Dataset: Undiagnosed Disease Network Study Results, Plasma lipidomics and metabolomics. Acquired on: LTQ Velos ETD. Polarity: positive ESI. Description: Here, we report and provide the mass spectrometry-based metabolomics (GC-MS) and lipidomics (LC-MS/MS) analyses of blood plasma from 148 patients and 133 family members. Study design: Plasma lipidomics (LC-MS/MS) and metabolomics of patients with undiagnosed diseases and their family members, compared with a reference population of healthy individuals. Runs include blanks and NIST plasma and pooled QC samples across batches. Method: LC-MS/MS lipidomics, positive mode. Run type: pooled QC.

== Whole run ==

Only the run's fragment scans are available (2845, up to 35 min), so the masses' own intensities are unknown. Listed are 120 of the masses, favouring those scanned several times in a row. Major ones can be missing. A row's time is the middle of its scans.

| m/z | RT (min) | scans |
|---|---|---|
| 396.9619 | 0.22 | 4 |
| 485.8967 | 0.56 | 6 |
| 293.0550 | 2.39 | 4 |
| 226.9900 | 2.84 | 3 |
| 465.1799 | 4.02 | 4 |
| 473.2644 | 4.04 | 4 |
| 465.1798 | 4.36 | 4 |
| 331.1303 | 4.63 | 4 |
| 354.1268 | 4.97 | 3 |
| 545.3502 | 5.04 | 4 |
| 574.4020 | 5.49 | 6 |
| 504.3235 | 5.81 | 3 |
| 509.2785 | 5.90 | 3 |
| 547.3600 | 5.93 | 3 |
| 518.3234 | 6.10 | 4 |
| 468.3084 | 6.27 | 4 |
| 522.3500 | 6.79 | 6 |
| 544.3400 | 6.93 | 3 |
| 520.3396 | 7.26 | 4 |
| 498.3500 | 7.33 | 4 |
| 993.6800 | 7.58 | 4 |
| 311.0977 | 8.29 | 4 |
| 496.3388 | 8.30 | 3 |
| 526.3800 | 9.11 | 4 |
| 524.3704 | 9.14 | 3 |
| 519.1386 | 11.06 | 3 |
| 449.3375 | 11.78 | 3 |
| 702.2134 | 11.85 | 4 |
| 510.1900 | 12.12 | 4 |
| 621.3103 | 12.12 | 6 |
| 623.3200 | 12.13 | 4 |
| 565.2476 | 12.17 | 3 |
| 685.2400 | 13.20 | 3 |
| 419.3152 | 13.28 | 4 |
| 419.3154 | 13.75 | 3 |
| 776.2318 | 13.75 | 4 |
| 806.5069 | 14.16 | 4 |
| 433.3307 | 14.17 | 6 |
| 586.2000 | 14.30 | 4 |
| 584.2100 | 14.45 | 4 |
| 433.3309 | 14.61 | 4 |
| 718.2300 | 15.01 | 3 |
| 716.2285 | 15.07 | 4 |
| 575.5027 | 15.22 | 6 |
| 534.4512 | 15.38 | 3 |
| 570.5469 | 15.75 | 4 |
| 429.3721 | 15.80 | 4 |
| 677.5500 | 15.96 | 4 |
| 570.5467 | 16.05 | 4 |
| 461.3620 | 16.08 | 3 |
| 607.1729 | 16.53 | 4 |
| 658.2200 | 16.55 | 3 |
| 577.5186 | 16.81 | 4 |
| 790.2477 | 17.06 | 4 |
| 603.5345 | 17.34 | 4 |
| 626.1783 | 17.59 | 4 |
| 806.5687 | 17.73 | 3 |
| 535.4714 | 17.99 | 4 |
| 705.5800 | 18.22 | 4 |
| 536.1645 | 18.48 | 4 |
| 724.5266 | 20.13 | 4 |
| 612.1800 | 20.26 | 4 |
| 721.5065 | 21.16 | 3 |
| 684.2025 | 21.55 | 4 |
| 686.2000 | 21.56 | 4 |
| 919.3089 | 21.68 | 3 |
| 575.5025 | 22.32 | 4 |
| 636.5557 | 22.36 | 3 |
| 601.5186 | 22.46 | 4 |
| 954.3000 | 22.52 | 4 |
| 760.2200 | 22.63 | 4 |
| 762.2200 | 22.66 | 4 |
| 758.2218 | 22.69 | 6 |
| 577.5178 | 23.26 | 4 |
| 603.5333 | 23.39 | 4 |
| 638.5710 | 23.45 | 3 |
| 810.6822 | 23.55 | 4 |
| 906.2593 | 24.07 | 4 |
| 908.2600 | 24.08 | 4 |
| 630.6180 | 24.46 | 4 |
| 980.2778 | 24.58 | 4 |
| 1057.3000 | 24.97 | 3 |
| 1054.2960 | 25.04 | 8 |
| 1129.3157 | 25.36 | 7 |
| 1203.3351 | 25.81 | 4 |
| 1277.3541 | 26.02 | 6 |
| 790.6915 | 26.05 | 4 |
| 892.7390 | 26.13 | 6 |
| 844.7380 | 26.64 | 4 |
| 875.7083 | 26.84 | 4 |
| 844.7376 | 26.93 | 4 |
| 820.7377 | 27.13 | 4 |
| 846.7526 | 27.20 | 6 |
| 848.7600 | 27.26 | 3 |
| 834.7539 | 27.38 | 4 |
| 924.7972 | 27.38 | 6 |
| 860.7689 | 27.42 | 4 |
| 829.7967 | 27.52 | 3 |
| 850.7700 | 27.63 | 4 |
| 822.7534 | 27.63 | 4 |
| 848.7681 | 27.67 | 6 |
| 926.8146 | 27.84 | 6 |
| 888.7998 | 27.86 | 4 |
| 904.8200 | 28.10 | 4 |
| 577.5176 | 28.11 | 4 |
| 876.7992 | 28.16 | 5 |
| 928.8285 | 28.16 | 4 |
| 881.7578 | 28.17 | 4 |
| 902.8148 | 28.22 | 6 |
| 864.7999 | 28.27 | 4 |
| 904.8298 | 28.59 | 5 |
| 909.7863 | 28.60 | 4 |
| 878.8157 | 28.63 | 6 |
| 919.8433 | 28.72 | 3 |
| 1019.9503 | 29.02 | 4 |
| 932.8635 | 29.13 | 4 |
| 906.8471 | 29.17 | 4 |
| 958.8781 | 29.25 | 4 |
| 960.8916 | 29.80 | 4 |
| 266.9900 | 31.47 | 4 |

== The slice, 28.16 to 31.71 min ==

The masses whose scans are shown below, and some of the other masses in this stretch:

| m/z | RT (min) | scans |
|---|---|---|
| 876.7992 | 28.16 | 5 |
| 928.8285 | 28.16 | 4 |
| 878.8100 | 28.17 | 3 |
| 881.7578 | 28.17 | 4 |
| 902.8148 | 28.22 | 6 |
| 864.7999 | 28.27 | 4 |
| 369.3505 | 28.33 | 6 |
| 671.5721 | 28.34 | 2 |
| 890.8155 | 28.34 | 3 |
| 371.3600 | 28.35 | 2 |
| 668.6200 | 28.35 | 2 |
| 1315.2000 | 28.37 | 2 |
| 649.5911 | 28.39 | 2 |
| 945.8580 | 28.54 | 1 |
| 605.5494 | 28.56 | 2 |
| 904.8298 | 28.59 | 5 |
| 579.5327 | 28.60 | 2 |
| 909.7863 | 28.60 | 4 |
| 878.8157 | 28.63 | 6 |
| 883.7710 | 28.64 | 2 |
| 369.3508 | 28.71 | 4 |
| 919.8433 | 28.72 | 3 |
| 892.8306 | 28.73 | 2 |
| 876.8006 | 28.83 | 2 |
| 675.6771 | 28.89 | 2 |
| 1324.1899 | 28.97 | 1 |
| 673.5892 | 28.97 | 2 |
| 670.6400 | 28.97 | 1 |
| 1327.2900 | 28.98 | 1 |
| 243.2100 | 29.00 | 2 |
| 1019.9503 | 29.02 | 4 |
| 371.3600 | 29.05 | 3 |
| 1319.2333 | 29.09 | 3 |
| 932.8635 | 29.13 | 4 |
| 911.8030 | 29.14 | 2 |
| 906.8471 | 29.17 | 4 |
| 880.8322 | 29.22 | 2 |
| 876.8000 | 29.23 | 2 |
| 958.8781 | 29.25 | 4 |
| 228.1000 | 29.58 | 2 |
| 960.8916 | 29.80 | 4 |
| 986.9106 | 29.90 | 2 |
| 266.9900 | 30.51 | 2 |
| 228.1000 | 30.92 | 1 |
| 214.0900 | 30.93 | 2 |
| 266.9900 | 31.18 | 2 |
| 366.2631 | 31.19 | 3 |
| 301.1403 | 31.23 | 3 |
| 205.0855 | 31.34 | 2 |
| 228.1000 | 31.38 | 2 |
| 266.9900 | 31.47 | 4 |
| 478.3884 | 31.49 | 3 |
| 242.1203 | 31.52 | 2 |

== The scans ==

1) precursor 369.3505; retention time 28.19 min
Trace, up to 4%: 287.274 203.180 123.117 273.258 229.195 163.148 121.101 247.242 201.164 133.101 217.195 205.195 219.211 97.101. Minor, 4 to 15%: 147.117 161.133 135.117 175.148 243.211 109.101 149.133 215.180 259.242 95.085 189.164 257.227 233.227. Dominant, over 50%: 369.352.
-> The ion is C27H45+. Class: Steroids and steroid derivatives.
Annotated peaks:
95.085 = C7H11+
97.101 = C7H13+
109.101 = C8H13+
121.101 = C9H13+
123.117 = C9H15+
133.101 = C10H13+
135.117 = C10H15+
147.117 = C11H15+
149.133 = C11H17+
161.133 = C12H17+
163.148 = C12H19+
175.148 = C13H19+ loss of C14H26
189.164 = C14H21+ loss of C13H24
201.164 = C15H21+ loss of C12H24
203.180 = C15H23+ loss of C12H22
205.195 = C15H25+ loss of C12H20
215.180 = C16H23+ loss of C11H22
217.195 = C16H25+ loss of C11H20
219.211 = C16H27+ loss of C11H18
229.195 = C17H25+ loss of C10H20
233.227 = C17H29+ loss of C10H16
243.211 = C18H27+ loss of C9H18
247.242 = C18H31+ loss of C9H14
257.227 = C19H29+ loss of C8H16
259.242 = C19H31+ loss of C8H14
273.258 = C20H33+ loss of C7H12
287.274 = C21H35+ loss of C6H10
369.352 = C27H45+ precursor

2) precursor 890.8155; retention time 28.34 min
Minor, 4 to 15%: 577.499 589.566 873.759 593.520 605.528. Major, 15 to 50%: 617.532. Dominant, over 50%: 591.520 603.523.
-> Ion formula probably C56H108NO6+. A better scan would help confirm this.
Annotated peaks:
591.520 = C37H69NO4+•
603.523 = C38H69NO4+•

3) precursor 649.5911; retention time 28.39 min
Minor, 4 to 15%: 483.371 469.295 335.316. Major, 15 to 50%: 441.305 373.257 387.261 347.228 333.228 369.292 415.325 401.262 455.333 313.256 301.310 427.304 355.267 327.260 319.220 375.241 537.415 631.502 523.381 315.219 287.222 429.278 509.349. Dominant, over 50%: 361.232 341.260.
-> Ion formula probably C45H77O2+. A better scan would help confirm this. Much of the strong signal is not assigned to this ion.

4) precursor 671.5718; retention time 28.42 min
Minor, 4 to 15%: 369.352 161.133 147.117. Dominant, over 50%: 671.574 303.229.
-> Tentatively the lipid CE 18:2 (C45H76O2, [M+Na]+).
Annotated peaks:
147.117 = C11H15+
161.133 = C12H17+
303.229 = C18H32NaO2+
369.352 = C27H45+
671.574 = C45H76NaO2+ precursor

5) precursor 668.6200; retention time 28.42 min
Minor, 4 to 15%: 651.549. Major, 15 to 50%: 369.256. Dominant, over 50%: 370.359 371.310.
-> Ion formula probably C41H82NO5+. A better scan would help confirm this. Much of the strong signal is not assigned to this ion.

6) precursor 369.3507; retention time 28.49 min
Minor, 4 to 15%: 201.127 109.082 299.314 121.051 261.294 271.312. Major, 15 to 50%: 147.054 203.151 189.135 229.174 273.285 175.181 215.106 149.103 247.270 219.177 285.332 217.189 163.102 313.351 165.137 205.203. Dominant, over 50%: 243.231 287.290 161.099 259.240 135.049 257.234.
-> The ion is C27H45+. A better scan would help confirm this. Much of the strong signal is not assigned to this ion.

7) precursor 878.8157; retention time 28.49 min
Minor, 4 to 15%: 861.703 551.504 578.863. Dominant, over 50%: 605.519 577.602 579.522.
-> The ion is C55H108NO6+. A better scan would help confirm this.

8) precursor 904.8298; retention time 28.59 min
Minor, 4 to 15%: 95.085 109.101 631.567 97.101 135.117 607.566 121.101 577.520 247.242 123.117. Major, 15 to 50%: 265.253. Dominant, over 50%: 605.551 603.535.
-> Lipid: TG 54:2 (C57H106O6, [M+NH4]+). Only the total of carbons and double bonds is known.
Annotated peaks:
95.085 = C7H11+
97.101 = C7H13+
109.101 = C8H13+
121.101 = C9H13+
123.117 = C9H15+
135.117 = C10H15+
247.242 = C18H31+
265.253 = C18H33O+
577.520 = C37H69O4+
603.535 = C39H71O4+
605.551 = C39H73O4+
607.566 = C39H75O4+
631.567 = C41H75O4+

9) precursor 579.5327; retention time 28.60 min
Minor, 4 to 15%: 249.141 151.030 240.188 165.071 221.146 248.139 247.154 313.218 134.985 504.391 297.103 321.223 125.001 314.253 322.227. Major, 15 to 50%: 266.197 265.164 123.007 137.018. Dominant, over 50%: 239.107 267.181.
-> The ion is C37H71O4+. A better scan would help confirm this.

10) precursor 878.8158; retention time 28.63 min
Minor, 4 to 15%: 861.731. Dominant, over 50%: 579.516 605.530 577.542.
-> The ion is C55H108NO6+. A better scan would help confirm this. Much of the strong signal is not assigned to this ion.

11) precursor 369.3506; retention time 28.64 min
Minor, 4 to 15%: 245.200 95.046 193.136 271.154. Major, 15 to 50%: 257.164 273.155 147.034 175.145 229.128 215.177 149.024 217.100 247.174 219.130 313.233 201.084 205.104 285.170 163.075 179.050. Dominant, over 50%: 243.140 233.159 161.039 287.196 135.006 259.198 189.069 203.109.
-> The ion is C27H45+. A better scan would help confirm this. Much of the strong signal is not assigned to this ion.

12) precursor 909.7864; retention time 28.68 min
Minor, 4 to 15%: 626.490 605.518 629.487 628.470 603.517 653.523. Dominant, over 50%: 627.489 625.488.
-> Appears at about the same time as scan 8, and together they fit one molecule, C57H106O6, as [M+NH4]+ there and [M+Na]+ here. So this ion is probably C57H106NaO6+.

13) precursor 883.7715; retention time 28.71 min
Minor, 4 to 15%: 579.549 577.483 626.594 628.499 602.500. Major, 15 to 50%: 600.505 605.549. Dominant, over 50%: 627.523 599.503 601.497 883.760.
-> Ion formula probably C55H104NaO6+. A better scan would help confirm this.

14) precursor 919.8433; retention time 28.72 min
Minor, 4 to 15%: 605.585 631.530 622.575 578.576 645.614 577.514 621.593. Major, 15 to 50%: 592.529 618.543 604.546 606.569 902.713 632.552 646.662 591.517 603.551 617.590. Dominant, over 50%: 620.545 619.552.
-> Ion formula probably C57H111N2O6+. Another ion of the same compound would help confirm this.

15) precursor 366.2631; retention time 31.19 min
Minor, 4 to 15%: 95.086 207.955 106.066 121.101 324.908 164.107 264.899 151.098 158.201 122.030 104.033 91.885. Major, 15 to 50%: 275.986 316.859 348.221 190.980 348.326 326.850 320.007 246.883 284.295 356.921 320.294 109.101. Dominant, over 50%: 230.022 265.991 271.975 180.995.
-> Ion formula probably C21H36NO4+. A better scan would help confirm this.

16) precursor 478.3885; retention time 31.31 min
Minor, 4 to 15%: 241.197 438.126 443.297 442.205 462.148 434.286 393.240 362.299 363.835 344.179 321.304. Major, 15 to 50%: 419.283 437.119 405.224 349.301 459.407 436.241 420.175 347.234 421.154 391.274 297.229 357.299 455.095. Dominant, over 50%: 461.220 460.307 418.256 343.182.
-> Ion formula probably C29H52NO4+. A better scan would help confirm this. Much of the strong signal is not assigned to this ion.

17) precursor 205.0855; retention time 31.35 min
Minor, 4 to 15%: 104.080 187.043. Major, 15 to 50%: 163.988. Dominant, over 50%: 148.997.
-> Ion formula probably C12H13O3+. A better scan would help confirm this. Much of the strong signal is not assigned to this ion.

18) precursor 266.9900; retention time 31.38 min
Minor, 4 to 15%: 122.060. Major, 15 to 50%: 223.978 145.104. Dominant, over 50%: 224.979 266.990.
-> Reads as inorganic or metal-containing ion.

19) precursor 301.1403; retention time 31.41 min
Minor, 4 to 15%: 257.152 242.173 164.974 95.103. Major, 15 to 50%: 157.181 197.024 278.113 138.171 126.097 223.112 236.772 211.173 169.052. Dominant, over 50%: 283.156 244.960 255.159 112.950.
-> Ion formula probably C16H22NaO4+. A better scan would help confirm this. Much of the strong signal is not assigned to this ion.

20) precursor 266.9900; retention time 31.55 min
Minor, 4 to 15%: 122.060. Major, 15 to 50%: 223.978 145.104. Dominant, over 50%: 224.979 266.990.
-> Reads as inorganic or metal-containing ion.

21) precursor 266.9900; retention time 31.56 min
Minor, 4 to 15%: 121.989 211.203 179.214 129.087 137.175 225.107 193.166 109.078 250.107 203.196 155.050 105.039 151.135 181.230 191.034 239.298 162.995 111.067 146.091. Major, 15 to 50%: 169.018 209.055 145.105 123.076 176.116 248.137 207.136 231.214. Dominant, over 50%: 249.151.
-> Reads as inorganic or metal-containing ion. A better scan would help confirm this.

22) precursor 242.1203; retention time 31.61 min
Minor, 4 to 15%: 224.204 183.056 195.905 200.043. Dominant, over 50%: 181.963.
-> Ion formula probably C12H20NO2S+. A better scan would help confirm this. Much of the strong signal is not assigned to this ion.

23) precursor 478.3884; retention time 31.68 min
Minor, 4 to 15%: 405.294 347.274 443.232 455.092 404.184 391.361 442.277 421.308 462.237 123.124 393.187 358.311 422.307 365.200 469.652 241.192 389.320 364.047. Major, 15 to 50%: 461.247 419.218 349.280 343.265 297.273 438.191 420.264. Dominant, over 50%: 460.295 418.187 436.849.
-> Ion formula probably C29H52NO4+. Much of the strong signal is not assigned to this ion.

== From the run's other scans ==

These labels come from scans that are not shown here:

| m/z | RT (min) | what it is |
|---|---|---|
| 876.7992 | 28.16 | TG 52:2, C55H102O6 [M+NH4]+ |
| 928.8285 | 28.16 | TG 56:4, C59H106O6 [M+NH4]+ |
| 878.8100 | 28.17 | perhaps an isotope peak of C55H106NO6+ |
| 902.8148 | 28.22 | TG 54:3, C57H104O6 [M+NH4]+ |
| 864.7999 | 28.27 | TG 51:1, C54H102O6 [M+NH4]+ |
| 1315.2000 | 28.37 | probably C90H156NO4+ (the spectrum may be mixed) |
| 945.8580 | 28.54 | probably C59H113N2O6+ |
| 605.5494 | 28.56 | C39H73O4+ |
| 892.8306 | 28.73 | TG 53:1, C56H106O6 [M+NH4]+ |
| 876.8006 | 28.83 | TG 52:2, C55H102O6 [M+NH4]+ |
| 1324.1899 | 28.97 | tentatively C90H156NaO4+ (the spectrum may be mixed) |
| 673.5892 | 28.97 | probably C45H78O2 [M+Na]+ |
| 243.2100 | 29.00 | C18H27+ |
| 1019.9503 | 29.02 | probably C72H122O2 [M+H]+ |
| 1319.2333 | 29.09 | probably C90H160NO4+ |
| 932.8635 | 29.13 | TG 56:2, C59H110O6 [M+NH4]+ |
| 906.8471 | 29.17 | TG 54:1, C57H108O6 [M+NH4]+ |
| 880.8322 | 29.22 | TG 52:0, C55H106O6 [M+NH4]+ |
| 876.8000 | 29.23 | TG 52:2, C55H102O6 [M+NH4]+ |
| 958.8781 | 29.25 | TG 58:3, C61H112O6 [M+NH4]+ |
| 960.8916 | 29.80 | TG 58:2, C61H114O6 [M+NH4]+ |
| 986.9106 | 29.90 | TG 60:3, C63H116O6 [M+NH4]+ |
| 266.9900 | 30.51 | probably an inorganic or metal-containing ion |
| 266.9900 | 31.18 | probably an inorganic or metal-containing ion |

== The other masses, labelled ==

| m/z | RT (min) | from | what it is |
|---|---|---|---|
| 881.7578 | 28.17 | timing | probably [M+Na]+ of the molecule that gives 876.7992 (TG 52:2) |
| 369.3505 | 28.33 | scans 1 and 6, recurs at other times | C27H45+ (perhaps background, or a peak's tail) |
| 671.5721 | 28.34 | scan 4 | tentatively CE 18:2, C45H76O2 [M+Na]+ |
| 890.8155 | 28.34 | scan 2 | tentatively C56H108NO6+ |
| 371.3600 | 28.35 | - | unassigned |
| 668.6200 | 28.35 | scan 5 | tentatively C41H82NO5+ (the spectrum may be mixed) |
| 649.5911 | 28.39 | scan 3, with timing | probably [M+H]+ of the molecule that gives 671.5721 (tentatively CE 18:2) |
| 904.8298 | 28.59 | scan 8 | TG 54:2, C57H106O6 [M+NH4]+ |
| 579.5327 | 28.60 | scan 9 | probably C37H71O4+ |
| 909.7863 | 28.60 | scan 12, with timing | probably [M+Na]+ of the molecule that gives 904.8298 (TG 54:2) |
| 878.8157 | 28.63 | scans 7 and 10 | probably C55H108NO6+ |
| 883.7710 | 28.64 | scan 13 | tentatively C55H104NaO6+ |
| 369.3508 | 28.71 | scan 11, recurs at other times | probably C27H45+ (the spectrum may be mixed) (perhaps background, or a peak's tail) |
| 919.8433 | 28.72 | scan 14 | tentatively C57H111N2O6+ |
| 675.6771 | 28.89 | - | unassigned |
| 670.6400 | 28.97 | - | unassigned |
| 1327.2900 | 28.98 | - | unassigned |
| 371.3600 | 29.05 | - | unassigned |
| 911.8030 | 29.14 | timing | probably [M+Na]+ of the molecule that gives 906.8471 (TG 54:1) |
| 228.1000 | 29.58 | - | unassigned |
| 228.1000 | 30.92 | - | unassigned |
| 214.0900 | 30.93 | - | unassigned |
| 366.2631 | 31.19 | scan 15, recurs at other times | tentatively C21H36NO4+ (perhaps background, or a peak's tail) |
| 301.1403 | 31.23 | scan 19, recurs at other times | tentatively C16H22NaO4+ (the spectrum may be mixed) (perhaps background, or a peak's tail) |
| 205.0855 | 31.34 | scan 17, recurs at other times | tentatively C12H13O3+ (the spectrum may be mixed) (perhaps background, or a peak's tail) |
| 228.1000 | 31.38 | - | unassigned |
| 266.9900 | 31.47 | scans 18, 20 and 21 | probably an inorganic or metal-containing ion |
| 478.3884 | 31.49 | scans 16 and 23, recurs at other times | tentatively C29H52NO4+ (the spectrum may be mixed) (perhaps background, or a peak's tail) |
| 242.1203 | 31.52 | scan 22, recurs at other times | tentatively C12H20NO2S+ (the spectrum may be mixed) (perhaps background, or a peak's tail) |

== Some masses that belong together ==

- At 28.16 min, 2 masses probably come from one molecule, TG 52:2 (C55H102O6): 876.7992 [M+NH4]+ and 881.7578 [M+Na]+.
- At 28.34 min, 2 masses probably come from one molecule, tentatively CE 18:2 (C45H76O2): 671.5721 [M+Na]+ and 649.5911 [M+H]+.
- At 28.59 min, 2 masses probably come from one molecule, TG 54:2 (C57H106O6): 904.8298 [M+NH4]+ and 909.7863 [M+Na]+.
- At 29.17 min, 2 masses probably come from one molecule, TG 54:1 (C57H108O6): 906.8471 [M+NH4]+ and 911.8030 [M+Na]+.